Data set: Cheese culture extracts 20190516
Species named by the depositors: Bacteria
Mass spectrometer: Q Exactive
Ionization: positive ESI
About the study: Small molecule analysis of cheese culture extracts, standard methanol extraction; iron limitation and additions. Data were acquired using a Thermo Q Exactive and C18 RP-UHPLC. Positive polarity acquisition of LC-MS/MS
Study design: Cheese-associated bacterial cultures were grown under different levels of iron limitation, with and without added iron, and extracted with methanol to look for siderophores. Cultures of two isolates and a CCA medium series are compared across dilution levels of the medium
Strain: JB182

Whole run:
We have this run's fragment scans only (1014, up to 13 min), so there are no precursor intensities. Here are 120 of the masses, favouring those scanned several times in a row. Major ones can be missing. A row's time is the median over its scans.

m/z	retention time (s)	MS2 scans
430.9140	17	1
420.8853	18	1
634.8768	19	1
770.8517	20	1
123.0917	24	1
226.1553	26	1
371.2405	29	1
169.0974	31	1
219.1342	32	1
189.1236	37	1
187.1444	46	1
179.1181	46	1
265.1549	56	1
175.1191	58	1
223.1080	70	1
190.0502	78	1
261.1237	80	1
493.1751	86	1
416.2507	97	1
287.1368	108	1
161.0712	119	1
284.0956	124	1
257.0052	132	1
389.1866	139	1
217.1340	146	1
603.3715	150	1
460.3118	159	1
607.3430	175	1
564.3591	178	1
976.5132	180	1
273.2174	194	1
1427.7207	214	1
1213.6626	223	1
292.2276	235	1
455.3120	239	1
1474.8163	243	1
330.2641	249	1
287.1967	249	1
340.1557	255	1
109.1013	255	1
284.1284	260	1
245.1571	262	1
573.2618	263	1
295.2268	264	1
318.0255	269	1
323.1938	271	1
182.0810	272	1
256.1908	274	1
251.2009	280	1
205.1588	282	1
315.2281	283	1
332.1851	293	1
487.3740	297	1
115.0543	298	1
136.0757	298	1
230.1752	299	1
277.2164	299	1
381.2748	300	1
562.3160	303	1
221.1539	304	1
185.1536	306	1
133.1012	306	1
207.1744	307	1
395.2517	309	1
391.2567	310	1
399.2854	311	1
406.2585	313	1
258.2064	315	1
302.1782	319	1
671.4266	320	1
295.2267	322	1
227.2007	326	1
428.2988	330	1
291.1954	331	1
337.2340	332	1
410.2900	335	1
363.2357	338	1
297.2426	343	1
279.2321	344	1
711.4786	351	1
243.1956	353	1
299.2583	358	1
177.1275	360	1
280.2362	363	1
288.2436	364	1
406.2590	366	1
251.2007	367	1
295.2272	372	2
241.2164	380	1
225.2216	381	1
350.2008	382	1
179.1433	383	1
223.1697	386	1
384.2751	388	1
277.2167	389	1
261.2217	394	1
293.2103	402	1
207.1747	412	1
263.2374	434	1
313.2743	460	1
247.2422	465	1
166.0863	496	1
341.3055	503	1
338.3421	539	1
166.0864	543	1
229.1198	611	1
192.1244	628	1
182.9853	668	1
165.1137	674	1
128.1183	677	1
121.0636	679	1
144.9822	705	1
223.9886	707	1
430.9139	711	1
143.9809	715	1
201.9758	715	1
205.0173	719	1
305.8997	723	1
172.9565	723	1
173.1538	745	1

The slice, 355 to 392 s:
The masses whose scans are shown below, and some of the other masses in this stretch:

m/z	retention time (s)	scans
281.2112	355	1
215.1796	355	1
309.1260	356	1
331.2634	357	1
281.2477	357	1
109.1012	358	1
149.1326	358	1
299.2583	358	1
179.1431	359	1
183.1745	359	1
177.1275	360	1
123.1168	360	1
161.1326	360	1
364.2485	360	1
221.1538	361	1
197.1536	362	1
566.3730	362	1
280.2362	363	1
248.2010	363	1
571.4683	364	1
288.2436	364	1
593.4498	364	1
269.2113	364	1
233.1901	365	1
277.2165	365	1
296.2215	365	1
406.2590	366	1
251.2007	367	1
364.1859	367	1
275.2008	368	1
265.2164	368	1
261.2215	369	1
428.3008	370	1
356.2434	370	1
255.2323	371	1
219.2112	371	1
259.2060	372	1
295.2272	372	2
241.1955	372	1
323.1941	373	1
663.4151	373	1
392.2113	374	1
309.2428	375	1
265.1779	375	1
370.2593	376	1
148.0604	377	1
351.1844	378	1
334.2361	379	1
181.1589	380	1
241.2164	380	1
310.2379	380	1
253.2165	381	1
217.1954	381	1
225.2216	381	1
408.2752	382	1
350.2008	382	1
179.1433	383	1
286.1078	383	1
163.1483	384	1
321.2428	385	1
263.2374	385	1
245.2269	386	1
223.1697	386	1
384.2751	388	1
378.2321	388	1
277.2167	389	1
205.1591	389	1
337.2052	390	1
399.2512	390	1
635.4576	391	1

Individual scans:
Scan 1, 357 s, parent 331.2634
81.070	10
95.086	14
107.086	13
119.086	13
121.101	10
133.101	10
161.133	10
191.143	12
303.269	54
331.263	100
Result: The ion is C22H35O2+.
Assigned peaks: m/z 331.263 C22H35O2+ precursor | m/z 303.269 C21H35O+ | m/z 191.143 C13H19O+ | m/z 161.133 C12H17+ | m/z 133.101 C10H13+ | m/z 121.101 C9H13+ | m/z 119.086 C9H11+ | m/z 107.086 C8H11+ | m/z 95.086 C7H11+ | m/z 81.070 C6H9+

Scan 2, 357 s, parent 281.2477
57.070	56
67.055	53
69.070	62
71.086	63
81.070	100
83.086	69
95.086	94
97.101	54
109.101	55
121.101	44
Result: The ion is C18H33O2+. Class: Fatty Acyls.
Assigned peaks: m/z 121.101 C9H13+ | m/z 109.101 C8H13+ | m/z 97.101 C7H13+ | m/z 95.086 C7H11+ | m/z 83.086 C6H11+ | m/z 81.070 C6H9+ | m/z 71.086 C5H11+ | m/z 69.070 C5H9+ | m/z 67.055 C5H7+ | m/z 57.070 C4H9+

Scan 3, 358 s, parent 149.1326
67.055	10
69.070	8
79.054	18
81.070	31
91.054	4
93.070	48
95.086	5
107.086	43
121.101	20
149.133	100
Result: The ion is C11H17+.
Assigned peaks: m/z 149.133 C11H17+ precursor | m/z 121.101 C9H13+ | m/z 107.086 C8H11+ | m/z 95.086 C7H11+ | m/z 93.070 C7H9+ | m/z 91.054 C7H7+ | m/z 81.070 C6H9+ | m/z 79.054 C6H7+ | m/z 69.070 C5H9+ | m/z 67.055 C5H7+

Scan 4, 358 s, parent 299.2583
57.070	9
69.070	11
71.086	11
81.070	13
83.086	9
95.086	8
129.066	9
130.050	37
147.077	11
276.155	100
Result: Best ion formula, uncertain: C18H35O3+. Some main peaks are unassigned, so the spectrum may be mixed.

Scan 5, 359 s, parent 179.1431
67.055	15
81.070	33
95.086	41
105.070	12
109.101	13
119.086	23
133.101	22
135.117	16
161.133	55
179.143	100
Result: The ion is C12H19O+.
Assigned peaks: m/z 179.143 C12H19O+ precursor | m/z 161.133 C12H17+ | m/z 135.117 C10H15+ | m/z 133.101 C10H13+ | m/z 119.086 C9H11+ | m/z 109.101 C8H13+ | m/z 105.070 C8H9+ | m/z 95.086 C7H11+ | m/z 81.070 C6H9+ | m/z 67.055 C5H7+

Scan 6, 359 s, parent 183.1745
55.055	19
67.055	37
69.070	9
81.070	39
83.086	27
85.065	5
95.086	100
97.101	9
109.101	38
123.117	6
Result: Ion C12H23O+, likely [M+H]+ of C12H22O; structure open.
Assigned peaks: m/z 123.117 C9H15+ | m/z 109.101 C8H13+ | m/z 97.101 C7H13+ | m/z 95.086 C7H11+ | m/z 85.065 C5H9O+ | m/z 83.086 C6H11+ | m/z 81.070 C6H9+ | m/z 69.070 C5H9+ | m/z 67.055 C5H7+ | m/z 55.055 C4H7+

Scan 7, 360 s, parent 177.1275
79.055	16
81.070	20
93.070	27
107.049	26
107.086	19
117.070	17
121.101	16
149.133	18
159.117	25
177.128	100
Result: The ion is C12H17O+.
Assigned peaks: m/z 177.128 C12H17O+ precursor | m/z 159.117 C12H15+ | m/z 149.133 C11H17+ | m/z 121.101 C9H13+ | m/z 117.070 C9H9+ | m/z 107.086 C8H11+ | m/z 107.049 C7H7O+ | m/z 93.070 C7H9+ | m/z 81.070 C6H9+ | m/z 79.055 C6H7+

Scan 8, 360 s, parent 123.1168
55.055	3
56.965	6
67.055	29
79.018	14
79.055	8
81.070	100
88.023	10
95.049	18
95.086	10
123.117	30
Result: The ion is C9H15+.
Assigned peaks: m/z 123.117 C9H15+ precursor | m/z 95.086 C7H11+ | m/z 81.070 C6H9+ | m/z 79.055 C6H7+ | m/z 67.055 C5H7+

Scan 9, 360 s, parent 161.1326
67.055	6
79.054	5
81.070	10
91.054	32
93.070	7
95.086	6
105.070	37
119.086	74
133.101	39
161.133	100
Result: The ion is C12H17+.
Assigned peaks: m/z 161.133 C12H17+ precursor | m/z 133.101 C10H13+ | m/z 119.086 C9H11+ | m/z 105.070 C8H9+ | m/z 95.086 C7H11+ | m/z 93.070 C7H9+ | m/z 91.054 C7H7+ | m/z 81.070 C6H9+ | m/z 79.054 C6H7+ | m/z 67.055 C5H7+

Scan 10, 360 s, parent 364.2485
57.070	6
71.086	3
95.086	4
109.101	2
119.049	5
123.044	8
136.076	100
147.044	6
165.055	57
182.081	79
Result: [M+H]+, C21H33NO4, C(CCCCCCCCC)CC(=O)NC(Cc1ccc(O)cc1)C(=O)O, N-Dodecanoyl-L-Tyrosine [level 2] Chain, branch and double-bond positions are not determined. Class: Organic acids and derivatives > Carboxylic acids and derivatives.
Assigned peaks: m/z 182.081 C9H12NO3+ | m/z 165.055 C9H9O3+ | m/z 147.044 C9H7O2+ | m/z 136.076 C8H10NO+ | m/z 123.044 C7H7O2+ | m/z 119.049 C8H7O+ | m/z 109.101 C8H13+ | m/z 95.086 C7H11+ | m/z 71.086 C5H11+ | m/z 57.070 C4H9+

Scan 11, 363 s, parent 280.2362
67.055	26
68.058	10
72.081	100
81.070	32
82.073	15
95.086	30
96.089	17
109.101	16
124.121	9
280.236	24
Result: Best ion formula, uncertain: C18H31O2+. What was isolated is the M+1 isotope of that ion.

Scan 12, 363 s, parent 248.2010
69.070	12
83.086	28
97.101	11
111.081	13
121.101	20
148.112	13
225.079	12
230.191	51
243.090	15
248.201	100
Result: The ion is C16H26NO+.
Assigned peaks: m/z 248.201 C16H26NO+ precursor | m/z 230.191 C16H24N+ | m/z 148.112 C10H14N+ | m/z 121.101 C9H13+ | m/z 111.081 C7H11O+ | m/z 97.101 C7H13+ | m/z 83.086 C6H11+ | m/z 69.070 C5H9+

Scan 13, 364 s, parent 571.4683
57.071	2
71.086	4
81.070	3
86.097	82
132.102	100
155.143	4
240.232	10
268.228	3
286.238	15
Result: The ion is C32H63N2O6+. Class: Carboxylic acids and derivatives.
Assigned peaks: m/z 286.238 C16H32NO3+ | m/z 240.232 C15H30NO+ | m/z 132.102 C6H14NO2+ | m/z 86.097 C5H12N+

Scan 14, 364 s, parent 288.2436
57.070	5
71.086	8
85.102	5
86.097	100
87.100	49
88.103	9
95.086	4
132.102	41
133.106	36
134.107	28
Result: Small ions: 86.097 C5H12N+, 71.086 C5H11+. Often a marker: 86.097 (leucine or isoleucine immonium); isomers are possible.

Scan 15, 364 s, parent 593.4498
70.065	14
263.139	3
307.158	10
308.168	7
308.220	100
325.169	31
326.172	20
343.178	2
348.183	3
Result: The ion is C32H62N2NaO6+. This ion alone may not settle the call.
Assigned peaks: m/z 308.220 C16H31NNaO3+ | m/z 70.065 C4H8N+

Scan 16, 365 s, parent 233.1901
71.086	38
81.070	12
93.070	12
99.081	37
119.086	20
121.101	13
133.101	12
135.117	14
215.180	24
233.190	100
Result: The ion is C16H25O+.
Assigned peaks: m/z 233.190 C16H25O+ precursor | m/z 215.180 C16H23+ | m/z 135.117 C10H15+ | m/z 133.101 C10H13+ | m/z 121.101 C9H13+ | m/z 119.086 C9H11+ | m/z 99.081 C6H11O+ | m/z 93.070 C7H9+ | m/z 81.070 C6H9+ | m/z 71.086 C5H11+

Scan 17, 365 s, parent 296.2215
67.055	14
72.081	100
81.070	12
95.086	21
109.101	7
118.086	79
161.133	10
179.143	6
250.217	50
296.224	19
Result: The ion is C17H30NO3+. Class: Carboxylic acids and derivatives.
Assigned peaks: m/z 296.224 C17H30NO3+ precursor | m/z 250.217 C16H28NO+ | m/z 179.143 C12H19O+ | m/z 161.133 C12H17+ | m/z 118.086 C5H12NO2+ | m/z 109.101 C8H13+ | m/z 95.086 C7H11+ | m/z 81.070 C6H9+ | m/z 72.081 C4H10N+ | m/z 67.055 C5H7+

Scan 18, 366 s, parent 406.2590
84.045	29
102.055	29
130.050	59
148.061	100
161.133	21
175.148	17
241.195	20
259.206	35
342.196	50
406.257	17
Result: Ion C23H36NO5+, likely [M+H]+ of C23H35NO5; structure open. Class: Carboxylic acids and derivatives.
Assigned peaks: m/z 406.257 C23H36NO5+ precursor | m/z 259.206 C18H27O+ | m/z 241.195 C18H25+ | m/z 175.148 C13H19+ | m/z 161.133 C12H17+ | m/z 148.061 C5H10NO4+ | m/z 130.050 C5H8NO3+ | m/z 102.055 C4H8NO2+ | m/z 84.045 C4H6NO+

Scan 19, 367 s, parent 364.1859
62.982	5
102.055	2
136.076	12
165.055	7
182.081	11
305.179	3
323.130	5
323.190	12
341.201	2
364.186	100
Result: Small ions: 136.076 C8H10NO+, 102.055 C4H8NO2+. Often a marker: 136.076 (tyrosine immonium); isomers are possible.

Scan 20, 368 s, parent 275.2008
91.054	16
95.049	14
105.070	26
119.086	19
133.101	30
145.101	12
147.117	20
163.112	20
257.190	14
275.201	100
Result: Lipid FA 18:4;O (C18H28O3, [M+H-H2O]+), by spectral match. (fatty acid).
Assigned peaks: m/z 275.201 C18H27O2+ precursor | m/z 257.190 C18H25O+ | m/z 163.112 C11H15O+ | m/z 147.117 C11H15+ | m/z 145.101 C11H13+ | m/z 133.101 C10H13+ | m/z 119.086 C9H11+ | m/z 105.070 C8H9+ | m/z 95.049 C6H7O+ | m/z 91.054 C7H7+

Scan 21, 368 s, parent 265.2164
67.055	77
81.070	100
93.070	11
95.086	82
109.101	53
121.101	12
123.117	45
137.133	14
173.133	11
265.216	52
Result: The ion is C17H29O2+.
Assigned peaks: m/z 265.216 C17H29O2+ precursor | m/z 137.133 C10H17+ | m/z 123.117 C9H15+ | m/z 121.101 C9H13+ | m/z 109.101 C8H13+ | m/z 95.086 C7H11+ | m/z 93.070 C7H9+ | m/z 81.070 C6H9+ | m/z 67.055 C5H7+

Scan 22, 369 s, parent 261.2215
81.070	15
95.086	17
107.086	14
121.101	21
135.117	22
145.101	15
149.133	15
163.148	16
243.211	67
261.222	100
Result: Tentatively the lipid FA 18:3 (C18H30O2, [M+H-H2O]+).
Assigned peaks: m/z 261.222 C18H29O+ precursor | m/z 243.211 C18H27+ | m/z 163.148 C12H19+ | m/z 149.133 C11H17+ | m/z 145.101 C11H13+ | m/z 135.117 C10H15+ | m/z 121.101 C9H13+ | m/z 107.086 C8H11+ | m/z 95.086 C7H11+ | m/z 81.070 C6H9+

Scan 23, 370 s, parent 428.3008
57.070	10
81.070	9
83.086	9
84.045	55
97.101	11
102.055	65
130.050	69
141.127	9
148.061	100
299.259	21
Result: Ion C23H42NO6+, likely [M+H]+ of C23H41NO6; structure open. Class: Carboxylic acids and derivatives.
Assigned peaks: m/z 299.259 C18H35O3+ | m/z 148.061 C5H10NO4+ | m/z 141.127 C9H17O+ | m/z 130.050 C5H8NO3+ | m/z 102.055 C4H8NO2+ | m/z 97.101 C7H13+ | m/z 84.045 C4H6NO+ | m/z 83.086 C6H11+ | m/z 81.070 C6H9+ | m/z 57.070 C4H9+

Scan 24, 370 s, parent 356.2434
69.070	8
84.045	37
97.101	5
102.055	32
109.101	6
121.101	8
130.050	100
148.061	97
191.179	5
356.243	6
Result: Tentatively the lipid FA 14:1 amide of glutamic acid (C19H33NO5, [M+H]+).
Assigned peaks: m/z 356.243 C19H34NO5+ precursor | m/z 191.179 C14H23+ | m/z 148.061 C5H10NO4+ | m/z 130.050 C5H8NO3+ | m/z 121.101 C9H13+ | m/z 109.101 C8H13+ | m/z 102.055 C4H8NO2+ | m/z 97.101 C7H13+ | m/z 84.045 C4H6NO+ | m/z 69.070 C5H9+

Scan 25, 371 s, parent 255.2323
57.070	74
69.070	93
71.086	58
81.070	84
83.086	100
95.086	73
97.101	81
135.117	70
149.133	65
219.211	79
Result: The ion is C16H31O2+. Class: Fatty Acyls.
Assigned peaks: m/z 219.211 C16H27+ | m/z 135.117 C10H15+ | m/z 97.101 C7H13+ | m/z 95.086 C7H11+ | m/z 83.086 C6H11+ | m/z 81.070 C6H9+ | m/z 71.086 C5H11+ | m/z 69.070 C5H9+ | m/z 57.070 C4H9+

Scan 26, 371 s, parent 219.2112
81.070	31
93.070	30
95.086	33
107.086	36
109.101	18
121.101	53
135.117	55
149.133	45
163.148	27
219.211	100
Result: The ion is C16H27+.
Assigned peaks: m/z 219.211 C16H27+ precursor | m/z 163.148 C12H19+ | m/z 149.133 C11H17+ | m/z 135.117 C10H15+ | m/z 121.101 C9H13+ | m/z 109.101 C8H13+ | m/z 107.086 C8H11+ | m/z 95.086 C7H11+ | m/z 93.070 C7H9+ | m/z 81.070 C6H9+

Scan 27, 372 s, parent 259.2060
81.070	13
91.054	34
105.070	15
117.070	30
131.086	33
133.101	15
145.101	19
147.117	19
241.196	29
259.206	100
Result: The ion is C18H27O+. Class: Fatty Acyls.
Assigned peaks: m/z 259.206 C18H27O+ precursor | m/z 241.196 C18H25+ | m/z 147.117 C11H15+ | m/z 145.101 C11H13+ | m/z 133.101 C10H13+ | m/z 131.086 C10H11+ | m/z 117.070 C9H9+ | m/z 105.070 C8H9+ | m/z 91.054 C7H7+ | m/z 81.070 C6H9+

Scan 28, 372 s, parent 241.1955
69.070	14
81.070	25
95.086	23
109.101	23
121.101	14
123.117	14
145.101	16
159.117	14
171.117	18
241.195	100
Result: The ion is C18H25+.
Assigned peaks: m/z 241.195 C18H25+ precursor | m/z 171.117 C13H15+ | m/z 159.117 C12H15+ | m/z 145.101 C11H13+ | m/z 123.117 C9H15+ | m/z 121.101 C9H13+ | m/z 109.101 C8H13+ | m/z 95.086 C7H11+ | m/z 81.070 C6H9+ | m/z 69.070 C5H9+

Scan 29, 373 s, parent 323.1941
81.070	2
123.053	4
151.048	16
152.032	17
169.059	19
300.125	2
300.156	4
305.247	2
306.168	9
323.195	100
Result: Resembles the [M+Na]+ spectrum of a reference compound (CCCC(=O)NC(CCC(N)=O)C(=O)O, m/z 239.1002); the precursor differs by +C6H12. Likely C15H28N2O4, observed as [M+Na]+. The formula is firmer than the structure.
Assigned peaks: m/z 323.195 C15H28N2NaO4+ precursor | m/z 306.168 C15H25NNaO4+ | m/z 169.059 C5H10N2NaO3+ | m/z 152.032 C5H7NNaO3+ | m/z 151.048 C5H8N2NaO2+ | m/z 123.053 C4H8N2NaO+

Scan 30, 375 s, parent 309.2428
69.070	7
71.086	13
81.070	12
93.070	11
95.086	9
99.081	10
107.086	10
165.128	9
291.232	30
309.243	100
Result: Level 3: related to FA 18:3;O, with +CH2 (+14.0157 Da). Formula C19H32O3, [M+H]+. Likely change: one more CH2 (methylated form or homolog). Treat the relationship as a lead only.
Assigned peaks: m/z 309.243 C19H33O3+ precursor | m/z 291.232 C19H31O2+ | m/z 165.128 C11H17O+ | m/z 107.086 C8H11+ | m/z 99.081 C6H11O+ | m/z 95.086 C7H11+ | m/z 93.070 C7H9+ | m/z 81.070 C6H9+ | m/z 71.086 C5H11+ | m/z 69.070 C5H9+

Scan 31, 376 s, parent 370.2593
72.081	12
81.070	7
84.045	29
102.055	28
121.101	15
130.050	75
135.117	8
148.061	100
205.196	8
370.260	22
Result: Ion C20H36NO5+, likely [M+H]+ of C20H35NO5; structure open. Class: Carboxylic acids and derivatives.
Assigned peaks: m/z 370.260 C20H36NO5+ precursor | m/z 205.196 C15H25+ | m/z 148.061 C5H10NO4+ | m/z 135.117 C10H15+ | m/z 130.050 C5H8NO3+ | m/z 121.101 C9H13+ | m/z 102.055 C4H8NO2+ | m/z 84.045 C4H6NO+ | m/z 81.070 C6H9+ | m/z 72.081 C4H10N+

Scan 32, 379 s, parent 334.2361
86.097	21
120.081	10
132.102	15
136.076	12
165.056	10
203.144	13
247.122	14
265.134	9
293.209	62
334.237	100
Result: Small ions: 132.102 C6H14NO2+, 120.081 C8H10N+, 86.097 C5H12N+. Often a marker: 120.081 (phenylalanine immonium), 86.097 (leucine or isoleucine immonium); isomers are possible.

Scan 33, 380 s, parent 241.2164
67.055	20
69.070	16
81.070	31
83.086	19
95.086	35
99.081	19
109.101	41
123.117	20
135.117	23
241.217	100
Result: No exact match. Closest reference: FA 18:1 ([M+H]+ 283.2632), shifted by -42.0470 (-C3H6). That gives C15H28O2 ([M+H]+). Likely change: C3H6 fewer (shorter chain). Treat the relationship as a lead only.
Assigned peaks: m/z 241.217 C15H29O2+ precursor | m/z 123.117 C9H15+ | m/z 109.101 C8H13+ | m/z 99.081 C6H11O+ | m/z 95.086 C7H11+ | m/z 83.086 C6H11+ | m/z 81.070 C6H9+ | m/z 69.070 C5H9+ | m/z 67.055 C5H7+

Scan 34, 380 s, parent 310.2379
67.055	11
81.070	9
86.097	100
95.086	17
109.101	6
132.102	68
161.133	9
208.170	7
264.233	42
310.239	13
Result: The ion is C18H32NO3+. Class: Carboxylic acids and derivatives.
Assigned peaks: m/z 310.239 C18H32NO3+ precursor | m/z 264.233 C17H30NO+ | m/z 208.170 C13H22NO+ | m/z 161.133 C12H17+ | m/z 132.102 C6H14NO2+ | m/z 109.101 C8H13+ | m/z 95.086 C7H11+ | m/z 86.097 C5H12N+ | m/z 81.070 C6H9+ | m/z 67.055 C5H7+

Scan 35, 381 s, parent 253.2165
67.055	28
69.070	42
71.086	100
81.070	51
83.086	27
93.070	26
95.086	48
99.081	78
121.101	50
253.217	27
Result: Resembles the [M+H-H2O]+ spectrum of FA 18:2;O (m/z 279.2319); the precursor differs by -C2H2. That gives C16H29O2+. The formula is firmer than the structure.
Assigned peaks: m/z 253.217 C16H29O2+ precursor | m/z 121.101 C9H13+ | m/z 99.081 C6H11O+ | m/z 95.086 C7H11+ | m/z 93.070 C7H9+ | m/z 83.086 C6H11+ | m/z 81.070 C6H9+ | m/z 71.086 C5H11+ | m/z 69.070 C5H9+ | m/z 67.055 C5H7+

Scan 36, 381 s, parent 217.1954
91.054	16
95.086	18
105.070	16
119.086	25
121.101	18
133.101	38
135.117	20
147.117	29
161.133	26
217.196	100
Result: The ion is C16H25+.
Assigned peaks: m/z 217.196 C16H25+ precursor | m/z 161.133 C12H17+ | m/z 147.117 C11H15+ | m/z 135.117 C10H15+ | m/z 133.101 C10H13+ | m/z 121.101 C9H13+ | m/z 119.086 C9H11+ | m/z 105.070 C8H9+ | m/z 95.086 C7H11+ | m/z 91.054 C7H7+

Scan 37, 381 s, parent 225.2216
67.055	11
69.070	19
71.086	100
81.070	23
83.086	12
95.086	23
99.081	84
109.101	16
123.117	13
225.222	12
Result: The ion is C15H29O+.
Assigned peaks: m/z 225.222 C15H29O+ precursor | m/z 123.117 C9H15+ | m/z 109.101 C8H13+ | m/z 99.081 C6H11O+ | m/z 95.086 C7H11+ | m/z 83.086 C6H11+ | m/z 81.070 C6H9+ | m/z 71.086 C5H11+ | m/z 69.070 C5H9+ | m/z 67.055 C5H7+

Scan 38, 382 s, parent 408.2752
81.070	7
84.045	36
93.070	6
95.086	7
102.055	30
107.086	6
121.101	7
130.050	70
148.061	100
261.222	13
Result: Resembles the [M+H]+ spectrum of FA 19:2 amide of glutamic acid (m/z 424.3057); the precursor differs by -CH4. So [M+H]+ of C23H37NO5.
Assigned peaks: m/z 261.222 C18H29O+ | m/z 148.061 C5H10NO4+ | m/z 130.050 C5H8NO3+ | m/z 121.101 C9H13+ | m/z 107.086 C8H11+ | m/z 102.055 C4H8NO2+ | m/z 95.086 C7H11+ | m/z 93.070 C7H9+ | m/z 84.045 C4H6NO+ | m/z 81.070 C6H9+

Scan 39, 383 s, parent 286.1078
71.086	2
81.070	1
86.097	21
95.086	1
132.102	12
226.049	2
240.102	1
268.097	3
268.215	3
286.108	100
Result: Ion C16H16NO4+, likely [M+H]+ of C16H15NO4; structure open.

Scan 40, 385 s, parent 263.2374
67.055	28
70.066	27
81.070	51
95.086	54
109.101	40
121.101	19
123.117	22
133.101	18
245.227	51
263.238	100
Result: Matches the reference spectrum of FA 18:2: C18H32O2, ion [M+H-H2O]+. Class: fatty acid.
Assigned peaks: m/z 263.238 C18H31O+ precursor | m/z 245.227 C18H29+ | m/z 133.101 C10H13+ | m/z 123.117 C9H15+ | m/z 121.101 C9H13+ | m/z 109.101 C8H13+ | m/z 95.086 C7H11+ | m/z 81.070 C6H9+

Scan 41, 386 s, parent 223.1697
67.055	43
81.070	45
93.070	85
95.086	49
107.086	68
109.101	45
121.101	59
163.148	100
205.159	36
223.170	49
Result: The ion is C14H23O2+.
Assigned peaks: m/z 223.170 C14H23O2+ precursor | m/z 205.159 C14H21O+ | m/z 163.148 C12H19+ | m/z 121.101 C9H13+ | m/z 109.101 C8H13+ | m/z 107.086 C8H11+ | m/z 95.086 C7H11+ | m/z 93.070 C7H9+ | m/z 81.070 C6H9+ | m/z 67.055 C5H7+

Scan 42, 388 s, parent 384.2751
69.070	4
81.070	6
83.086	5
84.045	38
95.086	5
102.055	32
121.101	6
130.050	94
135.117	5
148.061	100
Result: FA 16:1 amide of glutamic acid, C21H37NO5, [M+H]+ (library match). The chain is known only by its carbons and double bonds. Compound class: N-acyl amide.
Assigned peaks: m/z 148.061 C5H10NO4+ | m/z 135.117 C10H15+ | m/z 130.050 C5H8NO3+ | m/z 121.101 C9H13+ | m/z 102.055 C4H8NO2+ | m/z 95.086 C7H11+ | m/z 84.045 C4H6NO+ | m/z 83.086 C6H11+ | m/z 81.070 C6H9+

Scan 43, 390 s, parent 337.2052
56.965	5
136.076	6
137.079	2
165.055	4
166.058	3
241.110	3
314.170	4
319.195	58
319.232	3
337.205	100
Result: Candidate ion formulas, none certain: C16H33O5S+, score 0.08. Neutral losses: H2O to 319.195. Small ions: 136.076 C8H10NO+.

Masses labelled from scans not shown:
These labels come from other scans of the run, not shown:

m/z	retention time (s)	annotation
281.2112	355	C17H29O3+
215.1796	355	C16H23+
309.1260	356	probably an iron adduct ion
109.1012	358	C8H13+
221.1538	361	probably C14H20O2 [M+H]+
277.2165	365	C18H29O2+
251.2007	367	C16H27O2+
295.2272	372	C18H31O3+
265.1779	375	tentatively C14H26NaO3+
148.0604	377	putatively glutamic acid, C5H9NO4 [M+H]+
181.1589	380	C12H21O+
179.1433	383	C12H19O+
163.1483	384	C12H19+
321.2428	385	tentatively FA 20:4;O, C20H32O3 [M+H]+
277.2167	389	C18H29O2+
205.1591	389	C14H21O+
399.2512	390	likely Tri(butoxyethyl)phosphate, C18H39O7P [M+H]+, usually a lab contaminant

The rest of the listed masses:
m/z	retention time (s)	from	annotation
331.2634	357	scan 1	C22H35O2+
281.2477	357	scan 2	C18H33O2+
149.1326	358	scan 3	C11H17+
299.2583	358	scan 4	tentatively C18H35O3+ (the spectrum may be mixed)
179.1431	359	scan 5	C12H19O+
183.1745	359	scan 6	probably C12H22O [M+H]+
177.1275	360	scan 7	C12H17O+
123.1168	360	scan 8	C9H15+
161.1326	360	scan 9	C12H17+
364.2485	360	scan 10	putatively N-Dodecanoyl-L-Tyrosine or an isomer, C21H33NO4 [M+H]+
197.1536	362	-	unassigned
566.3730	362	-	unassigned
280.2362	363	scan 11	perhaps an isotope peak of C18H31O2+
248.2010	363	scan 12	C16H26NO+
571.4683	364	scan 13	C32H63N2O6+
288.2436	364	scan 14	unassigned
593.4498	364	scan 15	probably C32H62N2NaO6+
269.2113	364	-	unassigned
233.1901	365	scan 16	C16H25O+
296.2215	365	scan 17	C17H30NO3+
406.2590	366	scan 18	probably C23H35NO5 [M+H]+
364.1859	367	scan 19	unassigned
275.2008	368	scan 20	putatively FA 18:4;O, C18H28O3 [M+H-H2O]+
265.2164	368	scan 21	C17H29O2+
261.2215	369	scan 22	tentatively FA 18:3, C18H30O2 [M+H-H2O]+
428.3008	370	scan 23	probably C23H41NO6 [M+H]+
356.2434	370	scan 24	tentatively FA 14:1 amide of glutamic acid, C19H33NO5 [M+H]+
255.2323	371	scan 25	C16H31O2+
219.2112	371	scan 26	C16H27+
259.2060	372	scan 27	C18H27O+
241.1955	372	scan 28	C18H25+
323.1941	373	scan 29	probably C15H28N2O4 [M+Na]+
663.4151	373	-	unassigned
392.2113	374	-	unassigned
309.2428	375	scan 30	probably C19H32O3 [M+H]+
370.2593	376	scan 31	probably C20H35NO5 [M+H]+
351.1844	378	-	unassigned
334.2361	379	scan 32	unassigned
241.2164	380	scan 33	probably C15H28O2 [M+H]+
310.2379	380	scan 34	C18H32NO3+
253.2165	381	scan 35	C16H29O2+
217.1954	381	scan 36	C16H25+
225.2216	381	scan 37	C15H29O+
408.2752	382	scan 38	probably C23H37NO5 [M+H]+
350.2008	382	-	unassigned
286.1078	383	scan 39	probably C16H15NO4 [M+H]+
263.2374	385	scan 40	putatively FA 18:2, C18H32O2 [M+H-H2O]+
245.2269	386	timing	probably [M+H-2H2O]+ of the molecule that gives 263.2374 (putatively FA 18:2)
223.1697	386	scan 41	C14H23O2+
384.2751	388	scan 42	putatively FA 16:1 amide of glutamic acid, C21H37NO5 [M+H]+
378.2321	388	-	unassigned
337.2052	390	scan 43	unassigned
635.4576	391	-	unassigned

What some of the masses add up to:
- At 385 s, 2 masses probably come from one molecule, putatively FA 18:2 (C18H32O2): 263.2374 [M+H-H2O]+ and 245.2269 [M+H-2H2O]+.